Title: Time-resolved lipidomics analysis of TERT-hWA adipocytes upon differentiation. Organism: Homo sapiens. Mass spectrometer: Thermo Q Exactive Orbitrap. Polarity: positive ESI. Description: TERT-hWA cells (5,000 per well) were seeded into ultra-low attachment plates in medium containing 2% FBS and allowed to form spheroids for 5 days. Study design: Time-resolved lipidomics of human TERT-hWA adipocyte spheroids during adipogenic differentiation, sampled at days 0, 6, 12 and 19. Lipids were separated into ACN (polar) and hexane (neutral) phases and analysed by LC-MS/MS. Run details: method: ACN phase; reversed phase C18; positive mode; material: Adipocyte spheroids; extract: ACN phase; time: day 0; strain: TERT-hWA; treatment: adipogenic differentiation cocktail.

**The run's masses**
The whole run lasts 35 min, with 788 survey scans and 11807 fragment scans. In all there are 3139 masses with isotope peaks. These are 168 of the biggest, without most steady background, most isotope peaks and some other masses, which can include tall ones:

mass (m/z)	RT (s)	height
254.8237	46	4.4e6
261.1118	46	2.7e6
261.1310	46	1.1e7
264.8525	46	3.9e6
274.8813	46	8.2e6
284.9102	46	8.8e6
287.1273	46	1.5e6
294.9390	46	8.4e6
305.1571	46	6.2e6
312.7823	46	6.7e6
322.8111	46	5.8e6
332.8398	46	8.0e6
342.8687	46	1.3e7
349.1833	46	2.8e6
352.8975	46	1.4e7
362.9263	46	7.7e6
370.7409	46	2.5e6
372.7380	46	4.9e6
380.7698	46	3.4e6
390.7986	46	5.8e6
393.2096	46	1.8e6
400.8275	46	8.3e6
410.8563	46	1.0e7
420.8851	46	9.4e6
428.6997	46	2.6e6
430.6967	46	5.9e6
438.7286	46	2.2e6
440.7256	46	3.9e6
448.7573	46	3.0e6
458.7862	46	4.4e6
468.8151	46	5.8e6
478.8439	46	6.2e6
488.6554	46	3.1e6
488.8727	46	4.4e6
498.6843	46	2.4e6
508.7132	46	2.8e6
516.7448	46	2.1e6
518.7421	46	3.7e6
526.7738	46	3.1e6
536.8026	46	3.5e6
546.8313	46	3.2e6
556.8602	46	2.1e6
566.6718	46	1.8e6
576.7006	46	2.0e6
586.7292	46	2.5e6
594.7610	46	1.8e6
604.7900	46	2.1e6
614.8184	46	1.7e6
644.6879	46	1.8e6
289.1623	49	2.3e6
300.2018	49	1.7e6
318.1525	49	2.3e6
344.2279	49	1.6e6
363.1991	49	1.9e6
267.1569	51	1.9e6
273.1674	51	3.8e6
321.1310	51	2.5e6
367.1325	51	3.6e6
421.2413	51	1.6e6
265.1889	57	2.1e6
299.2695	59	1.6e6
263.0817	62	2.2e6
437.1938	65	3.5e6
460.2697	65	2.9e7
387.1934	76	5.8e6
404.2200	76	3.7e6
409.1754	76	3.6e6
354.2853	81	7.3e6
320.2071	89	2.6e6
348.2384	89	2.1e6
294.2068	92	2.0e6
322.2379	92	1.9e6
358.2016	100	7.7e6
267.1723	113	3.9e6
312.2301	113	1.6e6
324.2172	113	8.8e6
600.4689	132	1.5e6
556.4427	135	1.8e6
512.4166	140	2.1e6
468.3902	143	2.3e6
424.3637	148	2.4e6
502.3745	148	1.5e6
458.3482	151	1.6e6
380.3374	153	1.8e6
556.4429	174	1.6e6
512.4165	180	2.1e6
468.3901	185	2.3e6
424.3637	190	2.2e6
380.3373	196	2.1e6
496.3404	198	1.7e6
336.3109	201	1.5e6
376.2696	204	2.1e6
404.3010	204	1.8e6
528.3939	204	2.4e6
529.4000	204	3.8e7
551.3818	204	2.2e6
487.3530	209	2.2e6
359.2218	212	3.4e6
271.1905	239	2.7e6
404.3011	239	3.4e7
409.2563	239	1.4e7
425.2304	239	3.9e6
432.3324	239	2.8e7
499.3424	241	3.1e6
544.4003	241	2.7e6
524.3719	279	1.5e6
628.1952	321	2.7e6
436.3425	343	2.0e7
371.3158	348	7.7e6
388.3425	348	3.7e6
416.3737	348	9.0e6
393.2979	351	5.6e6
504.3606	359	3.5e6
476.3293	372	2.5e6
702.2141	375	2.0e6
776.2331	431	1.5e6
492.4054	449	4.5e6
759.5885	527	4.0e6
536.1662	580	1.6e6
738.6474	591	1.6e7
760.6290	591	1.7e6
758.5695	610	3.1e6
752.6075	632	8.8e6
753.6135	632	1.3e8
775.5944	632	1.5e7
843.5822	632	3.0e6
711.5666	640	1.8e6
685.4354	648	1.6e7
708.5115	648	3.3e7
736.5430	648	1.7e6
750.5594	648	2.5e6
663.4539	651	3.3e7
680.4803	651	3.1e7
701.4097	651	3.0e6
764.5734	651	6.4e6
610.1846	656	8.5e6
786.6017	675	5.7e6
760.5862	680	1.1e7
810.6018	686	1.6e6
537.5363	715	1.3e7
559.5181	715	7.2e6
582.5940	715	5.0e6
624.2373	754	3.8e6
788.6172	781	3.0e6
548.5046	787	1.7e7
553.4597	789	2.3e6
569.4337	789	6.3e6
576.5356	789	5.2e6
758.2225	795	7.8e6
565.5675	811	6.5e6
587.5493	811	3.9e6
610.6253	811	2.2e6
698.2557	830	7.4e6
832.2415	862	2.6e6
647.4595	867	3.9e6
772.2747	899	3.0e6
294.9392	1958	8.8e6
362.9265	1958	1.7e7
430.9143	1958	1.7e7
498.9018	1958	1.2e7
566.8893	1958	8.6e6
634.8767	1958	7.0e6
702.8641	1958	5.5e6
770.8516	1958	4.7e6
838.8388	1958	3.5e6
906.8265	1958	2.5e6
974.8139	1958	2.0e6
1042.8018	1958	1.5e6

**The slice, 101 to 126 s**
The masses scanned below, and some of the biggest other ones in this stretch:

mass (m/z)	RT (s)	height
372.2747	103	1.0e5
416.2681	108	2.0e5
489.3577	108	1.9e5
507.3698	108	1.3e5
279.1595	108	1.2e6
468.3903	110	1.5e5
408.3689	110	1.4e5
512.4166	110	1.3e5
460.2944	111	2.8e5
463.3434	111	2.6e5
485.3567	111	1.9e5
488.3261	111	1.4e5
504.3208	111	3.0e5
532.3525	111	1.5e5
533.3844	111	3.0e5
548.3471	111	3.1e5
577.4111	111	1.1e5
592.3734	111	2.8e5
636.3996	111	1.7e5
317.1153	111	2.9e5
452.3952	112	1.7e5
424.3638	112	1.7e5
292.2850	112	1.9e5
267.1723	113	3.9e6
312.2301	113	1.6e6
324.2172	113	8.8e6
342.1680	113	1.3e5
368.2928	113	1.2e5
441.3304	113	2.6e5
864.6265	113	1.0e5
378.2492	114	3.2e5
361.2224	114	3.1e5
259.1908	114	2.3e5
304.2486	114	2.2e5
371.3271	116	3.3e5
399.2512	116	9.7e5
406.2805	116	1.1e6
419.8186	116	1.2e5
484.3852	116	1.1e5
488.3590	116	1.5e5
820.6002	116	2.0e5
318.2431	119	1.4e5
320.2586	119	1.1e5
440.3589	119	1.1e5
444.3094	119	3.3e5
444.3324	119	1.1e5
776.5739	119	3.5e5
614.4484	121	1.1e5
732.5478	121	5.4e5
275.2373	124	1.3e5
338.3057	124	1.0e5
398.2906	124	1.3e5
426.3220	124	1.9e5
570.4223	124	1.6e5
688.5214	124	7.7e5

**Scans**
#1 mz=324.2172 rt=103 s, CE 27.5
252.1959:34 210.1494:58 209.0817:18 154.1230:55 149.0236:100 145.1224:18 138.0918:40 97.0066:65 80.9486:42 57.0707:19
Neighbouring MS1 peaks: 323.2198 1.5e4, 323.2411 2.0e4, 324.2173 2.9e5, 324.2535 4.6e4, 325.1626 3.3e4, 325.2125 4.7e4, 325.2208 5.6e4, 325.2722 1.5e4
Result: The ion is C18H30NO4+. (p = 0.97).
Ranked candidates: Dipentyl phthalate, CCCCCOC(=O)c1ccccc1C(=O)OCCCCC as [M+NH4]+, p=23%; O=C(O)CC1(CNC(=O)OC2C=CCCCCC2)CCCCC1 as [M+H]+ (in silico), p=3%; none of these, p=74%
Annotated peaks: 57.0707 = C4H9+; 138.0918 = C8H12NO+; 145.1224 = C8H17O2+; 149.0236 = C8H5O3+; 154.1230 = C9H16NO+; 209.0817 = C11H13O4+; 210.1494 = C12H20NO2+; 252.1959 = C15H26NO2+ (C3H4O2 lost)

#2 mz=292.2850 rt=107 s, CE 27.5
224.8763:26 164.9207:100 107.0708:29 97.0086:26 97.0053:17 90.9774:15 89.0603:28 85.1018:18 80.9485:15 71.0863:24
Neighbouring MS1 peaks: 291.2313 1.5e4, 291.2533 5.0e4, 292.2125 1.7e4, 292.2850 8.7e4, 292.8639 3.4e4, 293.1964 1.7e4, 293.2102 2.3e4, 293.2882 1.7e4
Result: The ion is C16H38NO3+. This scan alone may not settle the call. Some main peaks are unassigned, so the spectrum may be mixed.

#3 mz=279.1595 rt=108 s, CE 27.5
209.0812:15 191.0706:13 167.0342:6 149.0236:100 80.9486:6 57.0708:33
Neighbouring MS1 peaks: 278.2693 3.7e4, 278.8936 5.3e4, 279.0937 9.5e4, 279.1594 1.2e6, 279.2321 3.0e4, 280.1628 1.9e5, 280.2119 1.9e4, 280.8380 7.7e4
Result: Ion C16H23O4+, likely [M+H]+ of C16H22O4; structure open. (p = 0.95).
Ranked candidates for C16H22O4 [M+H]+: 2-O-pentan-2-yl 1-O-propyl benzene-1,2-dicarboxylate, CCCOC(=O)c1ccccc1C(=O)OC(C)CCC, p=6%; Dibutyl phthalate, CCCCOC(=O)c1ccccc1C(=O)OCCCC, p=4%; Diisobutyl phthalate, CC(C)COC(=O)c1ccccc1C(=O)OCC(C)C, p=3%; none of these, p=87%
Annotated peaks: 57.0708 = C4H9+; 149.0236 = C8H5O3+; 167.0342 = C8H7O4+; 191.0706 = C11H11O3+ (C5H12O lost); 209.0812 = C11H13O4+ (C5H10 lost)

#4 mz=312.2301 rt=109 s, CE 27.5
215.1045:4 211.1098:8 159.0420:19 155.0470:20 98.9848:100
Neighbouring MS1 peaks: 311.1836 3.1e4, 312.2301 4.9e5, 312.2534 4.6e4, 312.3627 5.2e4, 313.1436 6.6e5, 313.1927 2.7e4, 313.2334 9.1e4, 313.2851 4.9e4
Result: Ion C14H35NO4P+, likely [M+NH4]+ of C14H31O4P; structure open. (p = 0.70).
Ranked candidates for C14H31O4P [M+NH4]+: dibutyl hexyl phosphate, CCCCCCOP(=O)(OCCCC)OCCCC, p=11%; butyl ethyl octyl phosphate, CCCCCCCCOP(=O)(OCC)OCCCC, p=4%; none of these, p=85%
Annotated peaks: 98.9848 = H4O4P+; 155.0470 = C4H12O4P+; 211.1098 = C8H20O4P+

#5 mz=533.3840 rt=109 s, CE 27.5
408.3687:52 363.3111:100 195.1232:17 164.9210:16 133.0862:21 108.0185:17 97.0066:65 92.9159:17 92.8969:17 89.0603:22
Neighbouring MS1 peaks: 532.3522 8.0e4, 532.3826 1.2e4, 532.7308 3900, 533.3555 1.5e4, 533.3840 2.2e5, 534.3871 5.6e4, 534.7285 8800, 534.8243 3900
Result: Small ions: 133.0862 C6H13O3+, 89.0603 C4H9O2+. No confident formula. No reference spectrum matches.

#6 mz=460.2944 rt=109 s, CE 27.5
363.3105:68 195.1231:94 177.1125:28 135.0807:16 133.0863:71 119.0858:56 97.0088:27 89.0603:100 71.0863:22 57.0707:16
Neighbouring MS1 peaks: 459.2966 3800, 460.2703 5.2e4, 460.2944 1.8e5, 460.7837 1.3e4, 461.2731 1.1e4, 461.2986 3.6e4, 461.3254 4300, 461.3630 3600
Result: Tentative composition C20H46NO8S+. (p = 0.58).
Ranked candidates for C20H42O8S [M+NH4]+: CCCCCCCCCCCCOCCOCCOCCOCCOS(=O)(=O)O, p=44%; none of these, p=56%
Annotated peaks: 57.0707 = C4H9+; 71.0863 = C5H11+; 89.0603 = C4H9O2+; 119.0858 = C9H11+; 133.0863 = C6H13O3+; 135.0807 = C9H11O+; 177.1125 = C8H17O4+; 195.1231 = C8H19O5+; 363.3105 = C20H43O5+ (H3NO3S lost)

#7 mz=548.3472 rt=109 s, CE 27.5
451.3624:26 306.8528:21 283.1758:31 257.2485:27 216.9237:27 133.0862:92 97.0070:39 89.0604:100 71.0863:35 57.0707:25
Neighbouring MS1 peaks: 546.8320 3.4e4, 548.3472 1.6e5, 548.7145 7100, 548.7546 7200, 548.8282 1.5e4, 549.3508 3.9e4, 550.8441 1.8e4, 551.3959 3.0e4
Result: [M+NH4]+ of C24H50O10S; a weak lead is CCCCCCCCCCCCOCCOCCOCCOCCOCCOCCOS(=O)(=O)O or something close to it. (p = 0.61).
Annotated peaks: 57.0707 = C4H9+; 71.0863 = C5H11+; 89.0604 = C4H9O2+; 133.0862 = C6H13O3+; 257.2485 = C16H33O2+; 283.1758 = C12H27O7+

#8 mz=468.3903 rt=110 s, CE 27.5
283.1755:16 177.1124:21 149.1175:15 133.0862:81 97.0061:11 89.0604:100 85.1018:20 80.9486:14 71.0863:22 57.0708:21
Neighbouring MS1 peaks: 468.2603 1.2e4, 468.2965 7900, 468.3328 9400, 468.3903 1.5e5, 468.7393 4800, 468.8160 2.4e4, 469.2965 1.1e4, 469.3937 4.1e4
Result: [M+NH4]+ of C24H50O7; a weak lead is Hexaethylene glycol monododecyl ether, CCCCCCCCCCCCOCCOCCOCCOCCOCCOCCO or something close to it. (p = 0.52).
Ranked candidates for C24H50O7 [M+NH4]+: Hexaethylene glycol monododecyl ether, CCCCCCCCCCCCOCCOCCOCCOCCOCCOCCO, p=29%; CCCCCCCCCCC(C)OCCOCCOCCOCCOCCOCCO (in silico), p=3%; none of these, p=68%
Annotated peaks: 57.0708 = C4H9+; 71.0863 = C5H11+; 85.1018 = C6H13+; 149.1175 = C7H17O3+; 283.1755 = C12H27O7+

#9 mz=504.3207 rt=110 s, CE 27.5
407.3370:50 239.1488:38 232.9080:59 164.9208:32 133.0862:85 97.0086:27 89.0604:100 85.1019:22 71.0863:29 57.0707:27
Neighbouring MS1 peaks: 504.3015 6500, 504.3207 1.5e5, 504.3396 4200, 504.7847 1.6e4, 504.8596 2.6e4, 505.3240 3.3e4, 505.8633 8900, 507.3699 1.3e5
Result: [M+NH4]+ of C22H46O9S; a weak lead is C12-alkyl-5-ethoxy-sulfate, CCCCCCCCCCCCOCCOCCOCCOCCOCCOS(=O)(=O)O or something close to it. (p = 0.52).
Annotated peaks: 57.0707 = C4H9+; 71.0863 = C5H11+; 85.1019 = C6H13+; 89.0604 = C4H9O2+; 133.0862 = C6H13O3+; 239.1488 = C10H23O6+; 407.3370 = C22H47O6+ (H3NO3S lost)

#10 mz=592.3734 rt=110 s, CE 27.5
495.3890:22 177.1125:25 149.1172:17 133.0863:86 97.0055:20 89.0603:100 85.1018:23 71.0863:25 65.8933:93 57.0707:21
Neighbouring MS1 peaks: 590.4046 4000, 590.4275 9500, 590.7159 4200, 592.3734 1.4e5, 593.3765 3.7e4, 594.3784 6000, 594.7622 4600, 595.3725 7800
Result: [M+NH4]+ of C26H54O11S; probably CCCCCCCCCCCCOCCOCCOCCOCCOCCOCCOCCOS(=O)(=O)O or a near isomer. (p = 0.70).
Annotated peaks: 57.0707 = C4H9+; 71.0863 = C5H11+; 85.1018 = C6H13+; 89.0603 = C4H9O2+; 133.0863 = C6H13O3+; 149.1172 = C7H17O3+; 177.1125 = C8H17O4+; 495.3890 = C26H55O8+ (H3NO3S lost)

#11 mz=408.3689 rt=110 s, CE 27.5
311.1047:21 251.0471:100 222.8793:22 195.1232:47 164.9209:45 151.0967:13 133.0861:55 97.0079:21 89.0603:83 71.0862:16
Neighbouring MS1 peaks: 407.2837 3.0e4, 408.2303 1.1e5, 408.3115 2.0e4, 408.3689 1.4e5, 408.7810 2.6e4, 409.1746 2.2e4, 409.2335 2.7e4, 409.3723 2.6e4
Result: Tentative composition C22H50NO5+. (p = 0.64) The spectrum may be mixed.
Ranked candidates for C22H46O5 [M+NH4]+: 2-[2-[2-(2-tetradecoxyethoxy)ethoxy]ethoxy]ethanol, CCCCCCCCCCCCCCOCCOCCOCCOCCO, p=39%; CCCCCCCCCCCCC(C)OCCOCCOCCOCCO (in silico), p=3%; none of these, p=58%
Annotated peaks: 71.0862 = C5H11+; 151.0967 = C6H15O4+; 195.1232 = C8H19O5+

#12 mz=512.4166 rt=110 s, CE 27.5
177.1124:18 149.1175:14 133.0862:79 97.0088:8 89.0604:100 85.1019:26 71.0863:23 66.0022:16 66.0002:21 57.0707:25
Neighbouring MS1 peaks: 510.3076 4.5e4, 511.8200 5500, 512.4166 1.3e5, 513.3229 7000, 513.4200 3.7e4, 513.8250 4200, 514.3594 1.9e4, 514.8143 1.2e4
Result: [M+NH4]+ of C26H54O8; a weak lead is Dodecylheptaglycol, CCCCCCCCCCCCOCCOCCOCCOCCOCCOCCOCCO or something close to it. (p = 0.52).
Ranked candidates for C26H54O8 [M+NH4]+: Dodecylheptaglycol, CCCCCCCCCCCCOCCOCCOCCOCCOCCOCCOCCO, p=32%; none of these, p=68%
Annotated peaks: 57.0707 = C4H9+; 71.0863 = C5H11+; 85.1019 = C6H13+; 89.0604 = C4H9O2+; 133.0862 = C6H13O3+; 149.1175 = C7H17O3+; 177.1124 = C8H17O4+

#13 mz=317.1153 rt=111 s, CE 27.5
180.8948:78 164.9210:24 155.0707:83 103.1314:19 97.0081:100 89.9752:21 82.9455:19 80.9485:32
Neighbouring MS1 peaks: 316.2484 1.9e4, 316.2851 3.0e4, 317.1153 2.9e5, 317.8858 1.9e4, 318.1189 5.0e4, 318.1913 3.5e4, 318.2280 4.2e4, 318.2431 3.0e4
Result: The ion is C16H22KO4+. This ion alone may not settle the call. Some main peaks are unassigned, so the spectrum may be mixed.

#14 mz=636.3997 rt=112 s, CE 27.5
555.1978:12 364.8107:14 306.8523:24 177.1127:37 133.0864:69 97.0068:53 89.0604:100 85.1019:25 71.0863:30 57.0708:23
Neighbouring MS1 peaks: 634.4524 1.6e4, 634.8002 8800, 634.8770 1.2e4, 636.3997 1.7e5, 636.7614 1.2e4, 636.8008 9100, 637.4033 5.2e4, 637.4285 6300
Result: Ion C28H62NO12S+, likely [M+NH4]+ of C28H58O12S; structure open. (p = 0.75).
Ranked candidates for C28H58O12S [M+NH4]+: CCCCCCCCCCCCOCCOCCOCCOCCOCCOCCOCCOCCOS(=O)(=O)O, p=50%; none of these, p=50%
Annotated peaks: 57.0708 = C4H9+; 71.0863 = C5H11+; 85.1019 = C6H13+; 89.0604 = C4H9O2+; 133.0864 = C6H13O3+; 177.1127 = C8H17O4+

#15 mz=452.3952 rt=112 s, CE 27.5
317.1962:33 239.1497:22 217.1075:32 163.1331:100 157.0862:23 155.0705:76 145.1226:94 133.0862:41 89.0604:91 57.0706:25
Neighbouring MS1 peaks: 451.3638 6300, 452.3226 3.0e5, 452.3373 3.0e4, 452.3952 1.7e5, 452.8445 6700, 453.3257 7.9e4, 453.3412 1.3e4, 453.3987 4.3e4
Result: Ion C24H54NO6+, likely [M+NH4]+ of C24H50O6; structure open. (p = 0.77) The spectrum may be mixed.
Ranked candidates for C24H50O6 [M+NH4]+: CCCCCCCCCCCCCCOCCOCCOCCOCCOCCO, p=19%; CCCCCCCCCCOCCOCCOCCOCCOCCOCCCC, p=9%; none of these, p=72%
Annotated peaks: 57.0706 = C4H9+; 145.1226 = C8H17O2+; 155.0705 = C8H11O3+; 157.0862 = C8H13O3+; 163.1331 = C8H19O3+; 239.1497 = C10H23O6+

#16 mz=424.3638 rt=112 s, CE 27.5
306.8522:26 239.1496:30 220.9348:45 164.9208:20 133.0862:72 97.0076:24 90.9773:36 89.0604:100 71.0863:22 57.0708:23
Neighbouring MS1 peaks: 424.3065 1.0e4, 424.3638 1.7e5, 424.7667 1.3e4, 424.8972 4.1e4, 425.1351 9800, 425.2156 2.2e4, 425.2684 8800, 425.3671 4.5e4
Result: [M+NH4]+ of C22H46O6; a weak lead is Laureth-5, CCCCCCCCCCCCOCCOCCOCCOCCOCCO or something close to it. (p = 0.62).
Annotated peaks: 57.0708 = C4H9+; 71.0863 = C5H11+; 239.1496 = C10H23O6+

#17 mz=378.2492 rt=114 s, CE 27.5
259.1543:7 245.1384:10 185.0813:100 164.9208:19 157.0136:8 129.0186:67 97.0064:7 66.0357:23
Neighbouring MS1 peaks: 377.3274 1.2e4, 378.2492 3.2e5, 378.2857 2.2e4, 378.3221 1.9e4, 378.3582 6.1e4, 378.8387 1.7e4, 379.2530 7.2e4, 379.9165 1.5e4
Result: [M+NH4]+ of C18H32O7, probably Tributyl citrate, CCCCOC(=O)CC(O)(CC(=O)OCCCC)C(=O)OCCCC. (p = 0.71).
Ranked candidates for C18H32O7 [M+NH4]+: Tributyl citrate, CCCCOC(=O)CC(O)(CC(=O)OCCCC)C(=O)OCCCC, p=71%; tris(2-methylpropyl) 2-hydroxypropane-1,2,3-tricarboxylate, CC(C)COC(=O)CC(O)(CC(=O)OCC(C)C)C(=O)OCC(C)C, p=5%; dibutyl 2-(1-butylperoxyethenyl)-2-hydroxybutanedioate, C=C(OOCCCC)C(O)(CC(=O)OCCCC)C(=O)OCCCC, p=3%; none of these, p=21%
Annotated peaks: 129.0186 = C5H5O4+; 157.0136 = C6H5O5+; 185.0813 = C9H13O4+; 245.1384 = C12H21O5+ (piece *C(O)(CC(=O)OCCCC)C(=O)OCCCC); 259.1543 = C13H23O5+

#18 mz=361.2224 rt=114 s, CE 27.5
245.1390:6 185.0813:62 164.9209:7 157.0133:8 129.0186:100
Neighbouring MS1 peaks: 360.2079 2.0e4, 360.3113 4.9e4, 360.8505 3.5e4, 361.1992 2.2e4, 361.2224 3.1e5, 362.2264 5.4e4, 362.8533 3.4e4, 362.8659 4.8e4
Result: [M+H]+ of C18H32O7, probably Tributyl citrate, CCCCOC(=O)CC(O)(CC(=O)OCCCC)C(=O)OCCCC. (p = 0.83).
Ranked candidates for C18H32O7 [M+H]+: Tributyl citrate, CCCCOC(=O)CC(O)(CC(=O)OCCCC)C(=O)OCCCC, p=83%; tris(2-methylpropyl) 2-hydroxypropane-1,2,3-tricarboxylate, CC(C)COC(=O)CC(O)(CC(=O)OCC(C)C)C(=O)OCC(C)C, p=5%; none of these, p=12%
Annotated peaks: 129.0186 = C5H5O4+; 157.0133 = C6H5O5+; 185.0813 = C9H13O4+; 245.1390 = C12H21O5+ (piece *C(O)(CC(=O)OCCCC)C(=O)OCCCC)

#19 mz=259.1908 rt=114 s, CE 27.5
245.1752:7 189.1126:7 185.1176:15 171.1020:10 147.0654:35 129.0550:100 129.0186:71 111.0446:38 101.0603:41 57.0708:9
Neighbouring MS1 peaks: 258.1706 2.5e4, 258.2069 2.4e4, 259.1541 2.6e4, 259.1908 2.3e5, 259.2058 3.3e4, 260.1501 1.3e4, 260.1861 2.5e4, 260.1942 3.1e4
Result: Ion C14H27O4+, likely [M+H]+ of C14H26O4; structure open. (p = 1.00).
Annotated peaks: 57.0708 = C4H9+; 101.0603 = C5H9O2+; 111.0446 = C6H7O2+; 129.0550 = C6H9O3+; 147.0654 = C6H11O4+; 171.1020 = C9H15O3+ (C5H12O lost); 185.1176 = C10H17O3+ (C4H10O lost); 189.1126 = C9H17O4+ (C5H10 lost); 245.1752 = C13H25O4+ (CH2 lost)

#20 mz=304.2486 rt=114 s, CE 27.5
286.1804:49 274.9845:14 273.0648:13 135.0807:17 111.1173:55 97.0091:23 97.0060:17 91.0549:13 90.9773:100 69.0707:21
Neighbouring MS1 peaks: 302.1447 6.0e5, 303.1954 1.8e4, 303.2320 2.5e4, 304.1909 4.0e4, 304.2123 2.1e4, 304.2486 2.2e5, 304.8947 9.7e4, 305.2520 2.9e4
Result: The ion is C16H34NO4+. This scan alone may not settle the call.

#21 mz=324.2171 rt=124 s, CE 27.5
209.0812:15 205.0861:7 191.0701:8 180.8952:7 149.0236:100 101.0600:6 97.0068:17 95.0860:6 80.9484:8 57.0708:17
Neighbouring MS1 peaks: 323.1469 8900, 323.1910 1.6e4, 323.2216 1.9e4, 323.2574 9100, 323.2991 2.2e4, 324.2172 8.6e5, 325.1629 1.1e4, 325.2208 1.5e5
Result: Ion C18H30NO4+, likely [M+NH4]+ of C18H26O4; structure open. (p = 0.92).
Annotated peaks: 57.0708 = C4H9+; 95.0860 = C7H11+; 101.0600 = C5H9O2+; 149.0236 = C8H5O3+; 209.0812 = C11H13O4+

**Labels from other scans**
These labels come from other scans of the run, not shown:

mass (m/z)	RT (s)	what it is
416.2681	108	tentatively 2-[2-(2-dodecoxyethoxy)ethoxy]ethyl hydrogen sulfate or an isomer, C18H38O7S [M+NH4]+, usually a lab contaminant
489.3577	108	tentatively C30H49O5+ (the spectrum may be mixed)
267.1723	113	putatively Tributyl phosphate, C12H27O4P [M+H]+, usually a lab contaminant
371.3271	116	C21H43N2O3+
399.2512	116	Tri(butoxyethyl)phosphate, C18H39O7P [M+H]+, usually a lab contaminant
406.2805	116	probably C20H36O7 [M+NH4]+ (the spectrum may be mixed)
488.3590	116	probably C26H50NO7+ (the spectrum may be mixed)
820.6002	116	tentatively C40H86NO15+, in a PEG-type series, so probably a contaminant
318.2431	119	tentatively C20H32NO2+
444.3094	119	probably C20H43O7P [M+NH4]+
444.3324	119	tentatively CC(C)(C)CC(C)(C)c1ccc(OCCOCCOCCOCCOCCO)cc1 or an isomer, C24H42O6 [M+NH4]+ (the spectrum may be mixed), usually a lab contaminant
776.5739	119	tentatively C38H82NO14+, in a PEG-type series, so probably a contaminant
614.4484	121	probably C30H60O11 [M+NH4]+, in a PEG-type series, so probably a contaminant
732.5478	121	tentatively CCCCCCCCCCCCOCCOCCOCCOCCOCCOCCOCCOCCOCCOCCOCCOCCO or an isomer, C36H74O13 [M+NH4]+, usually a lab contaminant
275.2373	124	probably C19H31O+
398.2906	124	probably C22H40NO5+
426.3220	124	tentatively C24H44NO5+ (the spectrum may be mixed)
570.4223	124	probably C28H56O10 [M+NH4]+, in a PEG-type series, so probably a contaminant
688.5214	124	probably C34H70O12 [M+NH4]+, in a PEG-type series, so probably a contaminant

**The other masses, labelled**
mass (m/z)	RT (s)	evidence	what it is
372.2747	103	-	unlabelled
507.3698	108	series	probably an ethoxylated polymer, one of a series 44.026 Da apart in neutral mass
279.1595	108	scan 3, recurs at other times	probably C16H22O4 [M+H]+ (perhaps background, or a peak's tail)
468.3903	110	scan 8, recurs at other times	tentatively Hexaethylene glycol monododecyl ether or an isomer, C24H50O7 [M+NH4]+, usually a lab contaminant (perhaps background, or a peak's tail)
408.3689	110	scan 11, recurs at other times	tentatively C22H50NO5+ (the spectrum may be mixed) (perhaps background, or a peak's tail)
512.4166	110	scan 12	tentatively Dodecylheptaglycol or an isomer, C26H54O8 [M+NH4]+, usually a lab contaminant
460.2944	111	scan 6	tentatively C20H46NO8S+
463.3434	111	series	probably an ethoxylated polymer, one of a series 44.026 Da apart in neutral mass
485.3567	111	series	probably an ethoxylated polymer, one of a series 44.026 Da apart in neutral mass
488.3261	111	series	probably an ethoxylated polymer, one of a series 44.026 Da apart in neutral mass
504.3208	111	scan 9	tentatively C12-alkyl-5-ethoxy-sulfate or an isomer, C22H46O9S [M+NH4]+, usually a lab contaminant
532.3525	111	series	probably an ethoxylated polymer, one of a series 44.026 Da apart in neutral mass
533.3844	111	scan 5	unlabelled
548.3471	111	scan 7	tentatively CCCCCCCCCCCCOCCOCCOCCOCCOCCOCCOS(=O)(=O)O or an isomer, C24H50O10S [M+NH4]+, usually a lab contaminant
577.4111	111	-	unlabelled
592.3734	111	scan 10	likely CCCCCCCCCCCCOCCOCCOCCOCCOCCOCCOCCOS(=O)(=O)O or an isomer, C26H54O11S [M+NH4]+, usually a lab contaminant
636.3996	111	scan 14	probably C28H58O12S [M+NH4]+, in a PEG-type series, so probably a contaminant
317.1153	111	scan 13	probably C16H22KO4+ (the spectrum may be mixed)
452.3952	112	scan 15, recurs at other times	probably C24H50O6 [M+NH4]+ (the spectrum may be mixed) (perhaps background, or a peak's tail)
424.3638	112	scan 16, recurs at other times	tentatively Laureth-5 or an isomer, C22H46O6 [M+NH4]+, usually a lab contaminant (perhaps background, or a peak's tail)
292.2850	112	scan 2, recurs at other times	probably C16H38NO3+ (the spectrum may be mixed) (perhaps background, or a peak's tail)
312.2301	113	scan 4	probably C14H31O4P [M+NH4]+
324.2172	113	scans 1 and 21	probably C18H26O4 [M+NH4]+
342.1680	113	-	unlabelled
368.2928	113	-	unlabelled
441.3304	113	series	probably an ethoxylated polymer, one of a series 44.026 Da apart in neutral mass
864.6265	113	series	probably an ethoxylated polymer, one of a series 44.026 Da apart in neutral mass
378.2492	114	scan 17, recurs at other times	likely Tributyl citrate, C18H32O7 [M+NH4]+, usually a lab contaminant (perhaps background, or a peak's tail)
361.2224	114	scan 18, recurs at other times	likely Tributyl citrate, C18H32O7 [M+H]+, usually a lab contaminant (perhaps background, or a peak's tail)
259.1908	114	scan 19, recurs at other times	probably C14H26O4 [M+H]+ (perhaps background, or a peak's tail)
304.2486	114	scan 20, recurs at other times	probably C16H34NO4+ (perhaps background, or a peak's tail)
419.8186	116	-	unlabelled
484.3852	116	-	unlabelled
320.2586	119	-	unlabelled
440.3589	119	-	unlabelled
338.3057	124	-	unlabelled